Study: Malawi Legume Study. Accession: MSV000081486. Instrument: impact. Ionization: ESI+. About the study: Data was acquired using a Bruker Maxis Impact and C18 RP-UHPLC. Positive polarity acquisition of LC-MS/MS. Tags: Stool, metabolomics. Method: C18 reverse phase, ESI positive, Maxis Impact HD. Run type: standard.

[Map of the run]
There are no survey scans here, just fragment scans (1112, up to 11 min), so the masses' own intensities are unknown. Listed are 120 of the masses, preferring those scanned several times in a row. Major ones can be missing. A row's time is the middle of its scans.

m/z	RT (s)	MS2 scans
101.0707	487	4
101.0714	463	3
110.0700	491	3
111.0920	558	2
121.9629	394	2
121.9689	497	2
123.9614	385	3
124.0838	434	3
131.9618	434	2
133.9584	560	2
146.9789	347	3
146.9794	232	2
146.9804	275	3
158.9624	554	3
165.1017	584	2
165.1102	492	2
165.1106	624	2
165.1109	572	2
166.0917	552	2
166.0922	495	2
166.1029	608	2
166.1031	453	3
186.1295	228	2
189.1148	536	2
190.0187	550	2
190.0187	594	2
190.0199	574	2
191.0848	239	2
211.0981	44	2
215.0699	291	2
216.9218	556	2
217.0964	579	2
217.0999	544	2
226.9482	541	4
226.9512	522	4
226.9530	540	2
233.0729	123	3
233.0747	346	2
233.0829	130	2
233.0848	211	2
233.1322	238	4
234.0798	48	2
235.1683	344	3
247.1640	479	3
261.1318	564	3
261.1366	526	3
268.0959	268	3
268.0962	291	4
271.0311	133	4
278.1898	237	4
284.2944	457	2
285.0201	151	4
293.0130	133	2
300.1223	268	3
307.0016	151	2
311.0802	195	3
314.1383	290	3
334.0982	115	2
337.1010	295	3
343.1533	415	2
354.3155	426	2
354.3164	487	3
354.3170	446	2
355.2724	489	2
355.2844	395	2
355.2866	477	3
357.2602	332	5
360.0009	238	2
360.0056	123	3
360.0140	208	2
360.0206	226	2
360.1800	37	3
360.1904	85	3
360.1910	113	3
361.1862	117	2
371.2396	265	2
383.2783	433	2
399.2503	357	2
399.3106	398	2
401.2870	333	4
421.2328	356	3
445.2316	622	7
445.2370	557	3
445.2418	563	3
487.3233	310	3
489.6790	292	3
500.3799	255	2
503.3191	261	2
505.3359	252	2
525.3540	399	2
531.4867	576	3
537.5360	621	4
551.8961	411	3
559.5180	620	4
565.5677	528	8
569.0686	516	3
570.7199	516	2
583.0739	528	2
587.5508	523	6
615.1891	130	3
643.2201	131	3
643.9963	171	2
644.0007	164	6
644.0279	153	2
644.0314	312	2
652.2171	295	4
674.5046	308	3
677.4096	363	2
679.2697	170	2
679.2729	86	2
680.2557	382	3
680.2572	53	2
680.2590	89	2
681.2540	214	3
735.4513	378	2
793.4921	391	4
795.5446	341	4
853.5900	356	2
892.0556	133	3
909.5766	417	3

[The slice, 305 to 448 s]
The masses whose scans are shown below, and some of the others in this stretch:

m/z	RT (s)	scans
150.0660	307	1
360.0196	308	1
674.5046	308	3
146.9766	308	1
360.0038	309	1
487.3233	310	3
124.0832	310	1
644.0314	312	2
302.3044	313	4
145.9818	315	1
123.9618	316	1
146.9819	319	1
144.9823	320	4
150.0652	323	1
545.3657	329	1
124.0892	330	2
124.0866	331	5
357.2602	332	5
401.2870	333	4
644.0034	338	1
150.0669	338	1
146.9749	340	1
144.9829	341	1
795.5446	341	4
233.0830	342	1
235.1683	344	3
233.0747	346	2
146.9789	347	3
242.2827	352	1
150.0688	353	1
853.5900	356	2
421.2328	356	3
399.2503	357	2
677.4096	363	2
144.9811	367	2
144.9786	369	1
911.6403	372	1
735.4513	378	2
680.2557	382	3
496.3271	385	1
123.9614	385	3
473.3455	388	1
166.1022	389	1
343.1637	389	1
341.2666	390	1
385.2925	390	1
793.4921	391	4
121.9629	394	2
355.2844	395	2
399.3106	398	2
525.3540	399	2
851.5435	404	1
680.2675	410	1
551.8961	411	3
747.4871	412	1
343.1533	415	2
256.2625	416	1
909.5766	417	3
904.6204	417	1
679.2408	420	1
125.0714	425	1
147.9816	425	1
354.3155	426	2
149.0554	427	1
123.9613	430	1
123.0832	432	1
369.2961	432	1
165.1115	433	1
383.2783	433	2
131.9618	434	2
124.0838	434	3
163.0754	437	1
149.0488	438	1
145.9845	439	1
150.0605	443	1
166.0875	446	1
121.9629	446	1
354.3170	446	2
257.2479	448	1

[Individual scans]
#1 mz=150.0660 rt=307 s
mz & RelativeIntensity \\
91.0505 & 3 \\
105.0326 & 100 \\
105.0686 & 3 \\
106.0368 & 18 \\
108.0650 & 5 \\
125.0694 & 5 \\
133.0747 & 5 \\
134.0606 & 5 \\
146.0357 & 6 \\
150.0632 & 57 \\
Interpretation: Ion formula probably C7H8N3O+.

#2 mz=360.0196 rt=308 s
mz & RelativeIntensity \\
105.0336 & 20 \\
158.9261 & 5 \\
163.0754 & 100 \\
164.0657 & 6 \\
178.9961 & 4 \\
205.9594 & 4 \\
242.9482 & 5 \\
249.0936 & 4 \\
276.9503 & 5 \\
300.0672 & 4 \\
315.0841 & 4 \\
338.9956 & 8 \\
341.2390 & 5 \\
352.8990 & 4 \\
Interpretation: Candidate ion formulas, none certain: C12H15BrN3O5+, score 0.11. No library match.

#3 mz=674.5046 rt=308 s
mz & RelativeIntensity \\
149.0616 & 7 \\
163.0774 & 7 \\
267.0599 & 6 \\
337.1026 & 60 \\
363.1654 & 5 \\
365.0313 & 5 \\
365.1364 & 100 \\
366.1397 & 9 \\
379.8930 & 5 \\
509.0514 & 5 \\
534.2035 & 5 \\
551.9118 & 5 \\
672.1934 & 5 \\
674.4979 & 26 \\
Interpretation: Ion formula probably C33H72NO12+. This scan alone may not settle the call.

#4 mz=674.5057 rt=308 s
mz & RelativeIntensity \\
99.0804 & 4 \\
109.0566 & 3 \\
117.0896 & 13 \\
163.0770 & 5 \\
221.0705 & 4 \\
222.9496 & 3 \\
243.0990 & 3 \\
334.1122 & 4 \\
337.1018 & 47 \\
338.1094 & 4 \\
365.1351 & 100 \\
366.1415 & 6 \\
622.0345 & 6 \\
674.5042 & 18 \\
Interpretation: Ion formula probably C33H72NO12+.

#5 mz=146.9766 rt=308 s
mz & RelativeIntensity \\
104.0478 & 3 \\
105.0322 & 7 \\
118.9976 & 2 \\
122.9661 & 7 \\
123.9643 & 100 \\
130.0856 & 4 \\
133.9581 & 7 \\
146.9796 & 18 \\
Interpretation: Likely inorganic or metal-containing ion. Estimated probability 0.80.

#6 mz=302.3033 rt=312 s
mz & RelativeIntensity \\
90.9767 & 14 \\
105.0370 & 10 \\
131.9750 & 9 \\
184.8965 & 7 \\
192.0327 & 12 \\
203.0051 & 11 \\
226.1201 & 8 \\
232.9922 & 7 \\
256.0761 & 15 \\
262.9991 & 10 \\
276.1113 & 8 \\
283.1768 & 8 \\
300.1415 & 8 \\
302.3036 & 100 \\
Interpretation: Ion formula probably C18H40NO2+. This scan alone may not settle the call.

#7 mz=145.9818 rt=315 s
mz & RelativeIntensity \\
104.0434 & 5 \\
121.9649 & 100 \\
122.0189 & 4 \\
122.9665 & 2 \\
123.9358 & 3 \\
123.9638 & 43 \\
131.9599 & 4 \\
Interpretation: Likely inorganic or metal-containing ion. Estimated probability 0.80.

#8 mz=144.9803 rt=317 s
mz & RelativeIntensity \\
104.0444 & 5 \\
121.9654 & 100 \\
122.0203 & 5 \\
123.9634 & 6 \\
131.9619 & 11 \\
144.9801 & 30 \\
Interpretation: Likely inorganic or metal-containing ion. Estimated probability 0.80.

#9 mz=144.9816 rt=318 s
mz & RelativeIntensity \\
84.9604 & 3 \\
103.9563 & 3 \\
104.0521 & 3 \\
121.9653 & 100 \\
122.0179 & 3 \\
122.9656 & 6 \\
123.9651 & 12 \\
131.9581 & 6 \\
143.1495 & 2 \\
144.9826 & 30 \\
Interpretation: Likely inorganic or metal-containing ion. Estimated probability 0.80.

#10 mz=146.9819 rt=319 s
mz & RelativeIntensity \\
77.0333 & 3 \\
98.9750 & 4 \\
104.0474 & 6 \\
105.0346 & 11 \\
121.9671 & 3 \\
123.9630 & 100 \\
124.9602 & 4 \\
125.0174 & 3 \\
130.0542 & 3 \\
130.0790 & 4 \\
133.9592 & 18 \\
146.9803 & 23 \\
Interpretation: Likely inorganic or metal-containing ion. Estimated probability 0.80.

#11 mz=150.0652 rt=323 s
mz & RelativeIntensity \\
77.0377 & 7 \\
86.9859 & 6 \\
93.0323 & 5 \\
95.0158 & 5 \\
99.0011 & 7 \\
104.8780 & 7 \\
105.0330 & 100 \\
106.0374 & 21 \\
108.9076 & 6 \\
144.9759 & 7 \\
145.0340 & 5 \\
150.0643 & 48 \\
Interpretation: Candidate ion formulas, none certain: C7H8N3O+, score 0.25. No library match.

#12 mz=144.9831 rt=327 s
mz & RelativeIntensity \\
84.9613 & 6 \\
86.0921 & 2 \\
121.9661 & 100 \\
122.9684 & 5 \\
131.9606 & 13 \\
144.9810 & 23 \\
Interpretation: Likely inorganic or metal-containing ion. Estimated probability 0.80.

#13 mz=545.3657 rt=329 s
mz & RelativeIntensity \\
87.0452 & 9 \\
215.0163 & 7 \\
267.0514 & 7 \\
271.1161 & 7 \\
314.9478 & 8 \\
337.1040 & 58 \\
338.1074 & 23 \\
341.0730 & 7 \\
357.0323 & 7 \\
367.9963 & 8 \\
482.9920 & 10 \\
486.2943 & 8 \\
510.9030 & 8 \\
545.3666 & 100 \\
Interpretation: Losses from the precursor: C3H9N to 486.2943. Fragments with one fitting formula: 87.0452 C4H7O2+. Formula: undetermined. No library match.

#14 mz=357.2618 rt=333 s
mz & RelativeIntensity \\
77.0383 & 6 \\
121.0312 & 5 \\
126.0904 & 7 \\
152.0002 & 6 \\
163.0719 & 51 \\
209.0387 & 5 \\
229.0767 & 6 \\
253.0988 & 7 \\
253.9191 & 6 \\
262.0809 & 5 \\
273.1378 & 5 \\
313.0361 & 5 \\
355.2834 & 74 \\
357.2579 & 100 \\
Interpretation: Fragments with one fitting formula: 77.0383 C6H5+. Formula: undetermined. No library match.

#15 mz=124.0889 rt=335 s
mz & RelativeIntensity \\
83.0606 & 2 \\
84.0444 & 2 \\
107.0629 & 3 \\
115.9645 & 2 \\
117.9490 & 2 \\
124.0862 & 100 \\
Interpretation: Ion formula probably C6H10N3+.

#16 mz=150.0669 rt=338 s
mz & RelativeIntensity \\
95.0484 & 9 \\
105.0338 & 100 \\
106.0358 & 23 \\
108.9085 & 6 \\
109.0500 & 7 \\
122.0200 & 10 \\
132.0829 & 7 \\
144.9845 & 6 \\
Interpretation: Ion formula probably C6H13O2S+. What was isolated is the M+1 isotope of that ion.

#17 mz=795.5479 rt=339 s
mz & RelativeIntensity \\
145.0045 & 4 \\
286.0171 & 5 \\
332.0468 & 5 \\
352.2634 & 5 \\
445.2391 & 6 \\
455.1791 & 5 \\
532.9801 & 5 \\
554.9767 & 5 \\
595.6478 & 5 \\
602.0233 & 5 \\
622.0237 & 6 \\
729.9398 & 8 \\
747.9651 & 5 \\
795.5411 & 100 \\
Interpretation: Ion formula probably C39H80NaO14+. Another ion of the same compound would help confirm this.

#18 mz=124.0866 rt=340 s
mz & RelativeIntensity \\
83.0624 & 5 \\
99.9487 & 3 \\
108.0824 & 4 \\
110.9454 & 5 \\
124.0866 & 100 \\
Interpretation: Ion formula probably C6H10N3+. This scan alone may not settle the call.

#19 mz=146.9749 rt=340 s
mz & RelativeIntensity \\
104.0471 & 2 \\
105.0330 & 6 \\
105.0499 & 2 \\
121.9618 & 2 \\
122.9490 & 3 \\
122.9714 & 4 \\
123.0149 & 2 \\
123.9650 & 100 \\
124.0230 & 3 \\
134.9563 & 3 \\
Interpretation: Likely inorganic or metal-containing ion. Estimated probability 0.80.

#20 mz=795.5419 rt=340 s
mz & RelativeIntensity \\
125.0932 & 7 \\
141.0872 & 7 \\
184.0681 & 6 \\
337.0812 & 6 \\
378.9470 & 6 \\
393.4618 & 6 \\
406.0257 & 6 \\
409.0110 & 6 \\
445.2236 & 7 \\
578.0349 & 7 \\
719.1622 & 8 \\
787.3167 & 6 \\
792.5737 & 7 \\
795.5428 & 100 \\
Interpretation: Ion formula probably C39H80NaO14+. Another ion of the same compound would help confirm this.

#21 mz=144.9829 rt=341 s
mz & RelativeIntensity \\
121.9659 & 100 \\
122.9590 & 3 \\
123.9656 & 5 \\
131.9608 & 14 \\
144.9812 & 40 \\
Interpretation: Likely inorganic or metal-containing ion. Estimated probability 0.80.

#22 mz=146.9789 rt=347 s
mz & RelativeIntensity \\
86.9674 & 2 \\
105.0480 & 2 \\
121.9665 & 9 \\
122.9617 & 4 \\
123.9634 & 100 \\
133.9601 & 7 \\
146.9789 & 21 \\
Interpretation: Likely inorganic or metal-containing ion. Estimated probability 0.80.

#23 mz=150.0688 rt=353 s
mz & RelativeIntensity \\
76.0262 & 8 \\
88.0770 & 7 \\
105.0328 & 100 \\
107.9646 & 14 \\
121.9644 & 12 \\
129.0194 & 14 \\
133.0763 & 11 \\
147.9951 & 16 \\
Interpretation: Fragments with one fitting formula: 88.0770 C4H10NO+. Formula: undetermined. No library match.

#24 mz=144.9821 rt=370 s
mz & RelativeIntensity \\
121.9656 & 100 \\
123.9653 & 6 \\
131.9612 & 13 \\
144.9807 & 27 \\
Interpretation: Likely inorganic or metal-containing ion. Estimated probability 0.80.

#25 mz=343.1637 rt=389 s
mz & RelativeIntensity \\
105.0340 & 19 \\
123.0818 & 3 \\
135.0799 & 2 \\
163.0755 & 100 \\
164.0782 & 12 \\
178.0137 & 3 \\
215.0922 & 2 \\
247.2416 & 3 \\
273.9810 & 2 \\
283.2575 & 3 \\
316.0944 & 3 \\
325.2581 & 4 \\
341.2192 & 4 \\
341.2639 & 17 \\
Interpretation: Candidate ion formulas, none certain: C19H23N2O4+, score 0.11. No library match.

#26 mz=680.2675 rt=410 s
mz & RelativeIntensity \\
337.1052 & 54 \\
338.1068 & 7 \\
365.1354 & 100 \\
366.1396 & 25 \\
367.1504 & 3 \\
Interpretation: Candidate ion formulas, none certain: C34H43NNaO12+, score 0.14. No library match.

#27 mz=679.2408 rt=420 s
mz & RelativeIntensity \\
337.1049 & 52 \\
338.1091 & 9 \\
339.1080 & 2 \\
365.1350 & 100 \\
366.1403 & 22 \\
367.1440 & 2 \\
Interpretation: Ion formula probably C35H35N8O5S+. This scan alone may not settle the call. Estimated probability 0.73.
Ranked candidates for C35H34N8O5S [M+H]+:
- [C-]#[N+]C(=Cc1cc2c(s1)-c1ccc(N(C)CCOC(=O)NCc3ccc(COc4nc(N)nc5nc[nH]c45)cc3)cc1C2(C)C)C(=O)OC 15%
- COC(=O)C(C#N)=Cc1cc2c(s1)-c1ccc(N(C)CCOC(=O)NCc3ccc(COc4nc(N)nc5nc[nH]c45)cc3)cc1C2(C)C 7%
- not listed 78%

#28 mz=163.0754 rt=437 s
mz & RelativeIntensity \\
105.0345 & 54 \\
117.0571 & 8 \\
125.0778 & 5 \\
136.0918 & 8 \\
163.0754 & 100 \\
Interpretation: C10H11O2+; most likely C10H10O2 as [M+H]+. No structure assigned. Estimated probability 0.89.
Ranked candidates for C10H10O2 [M+H]+:
- Allyl benzoate, C=CCOC(=O)c1ccccc1 34%
- Benzoylacetone, CC(=O)CC(=O)c1ccccc1 11%
- 1-(7-methoxycyclohepta-1,3,4,6-tetraen-1-yl)ethanone, COC1=CC=C=CC=C1C(C)=O 7%
- not listed 48%
Peaks:
- 105.0345 = C7H5O+ (loss of C3H6O)
- 163.0754 = precursor

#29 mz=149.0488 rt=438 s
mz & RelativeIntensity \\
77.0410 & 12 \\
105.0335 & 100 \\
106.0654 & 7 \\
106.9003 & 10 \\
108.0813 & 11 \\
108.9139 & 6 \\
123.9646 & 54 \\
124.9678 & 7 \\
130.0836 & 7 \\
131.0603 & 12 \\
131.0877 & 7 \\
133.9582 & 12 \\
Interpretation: Formula: undetermined. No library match.

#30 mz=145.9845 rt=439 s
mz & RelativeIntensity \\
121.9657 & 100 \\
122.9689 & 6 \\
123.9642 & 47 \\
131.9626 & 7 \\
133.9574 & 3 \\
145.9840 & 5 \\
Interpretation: Likely inorganic or metal-containing ion. Estimated probability 0.80.

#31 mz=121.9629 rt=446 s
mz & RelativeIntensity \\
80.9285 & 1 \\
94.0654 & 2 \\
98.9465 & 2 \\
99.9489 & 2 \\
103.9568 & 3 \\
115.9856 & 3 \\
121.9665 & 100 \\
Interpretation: Likely inorganic or metal-containing ion. Estimated probability 0.80.

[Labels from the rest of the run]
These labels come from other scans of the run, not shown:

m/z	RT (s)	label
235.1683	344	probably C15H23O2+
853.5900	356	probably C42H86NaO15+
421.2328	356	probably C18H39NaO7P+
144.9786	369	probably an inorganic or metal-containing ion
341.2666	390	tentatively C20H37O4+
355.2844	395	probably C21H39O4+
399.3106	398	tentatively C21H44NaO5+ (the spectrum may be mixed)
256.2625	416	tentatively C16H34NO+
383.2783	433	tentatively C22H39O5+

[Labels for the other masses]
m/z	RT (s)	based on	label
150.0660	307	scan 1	tentatively C7H8N3O+
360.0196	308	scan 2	not assigned
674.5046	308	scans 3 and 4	tentatively C33H72NO12+
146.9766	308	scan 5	probably an inorganic or metal-containing ion
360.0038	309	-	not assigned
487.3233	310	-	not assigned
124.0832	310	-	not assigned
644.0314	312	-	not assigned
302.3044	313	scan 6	tentatively C18H40NO2+
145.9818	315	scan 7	probably an inorganic or metal-containing ion
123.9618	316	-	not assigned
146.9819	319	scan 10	probably an inorganic or metal-containing ion
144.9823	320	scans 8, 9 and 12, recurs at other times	probably an inorganic or metal-containing ion (perhaps background, or a peak's tail)
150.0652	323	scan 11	not assigned
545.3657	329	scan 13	not assigned
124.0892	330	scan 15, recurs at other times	tentatively C6H10N3+ (perhaps background, or a peak's tail)
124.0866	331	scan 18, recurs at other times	tentatively C6H10N3+ (perhaps background, or a peak's tail)
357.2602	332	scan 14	not assigned
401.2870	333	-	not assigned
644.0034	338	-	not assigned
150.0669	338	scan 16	perhaps an isotope peak of C6H13O2S+
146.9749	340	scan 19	probably an inorganic or metal-containing ion
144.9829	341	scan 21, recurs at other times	probably an inorganic or metal-containing ion (perhaps background, or a peak's tail)
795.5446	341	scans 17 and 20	tentatively C39H80NaO14+
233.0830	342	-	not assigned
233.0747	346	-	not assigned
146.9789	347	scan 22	probably an inorganic or metal-containing ion
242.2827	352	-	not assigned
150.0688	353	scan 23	not assigned
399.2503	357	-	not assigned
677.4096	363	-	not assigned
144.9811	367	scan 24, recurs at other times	probably an inorganic or metal-containing ion (perhaps background, or a peak's tail)
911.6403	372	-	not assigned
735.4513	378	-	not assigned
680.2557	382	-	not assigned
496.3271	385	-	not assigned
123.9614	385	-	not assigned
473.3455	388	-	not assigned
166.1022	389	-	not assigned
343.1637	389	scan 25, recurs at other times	not assigned (perhaps background, or a peak's tail)
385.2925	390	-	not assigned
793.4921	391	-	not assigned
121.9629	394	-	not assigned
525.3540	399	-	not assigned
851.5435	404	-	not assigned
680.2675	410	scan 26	not assigned
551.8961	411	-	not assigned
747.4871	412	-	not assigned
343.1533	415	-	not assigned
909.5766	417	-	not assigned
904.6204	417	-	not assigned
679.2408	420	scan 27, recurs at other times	tentatively C35H35N8O5S+ (perhaps background, or a peak's tail)
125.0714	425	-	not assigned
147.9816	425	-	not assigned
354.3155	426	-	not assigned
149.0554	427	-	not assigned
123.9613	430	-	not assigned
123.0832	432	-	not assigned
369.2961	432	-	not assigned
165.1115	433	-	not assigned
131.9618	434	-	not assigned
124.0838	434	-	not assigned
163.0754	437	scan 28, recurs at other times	probably C10H10O2 [M+H]+ (perhaps background, or a peak's tail)
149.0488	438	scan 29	not assigned
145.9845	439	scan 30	probably an inorganic or metal-containing ion
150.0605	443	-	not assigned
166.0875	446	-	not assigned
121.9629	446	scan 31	probably an inorganic or metal-containing ion
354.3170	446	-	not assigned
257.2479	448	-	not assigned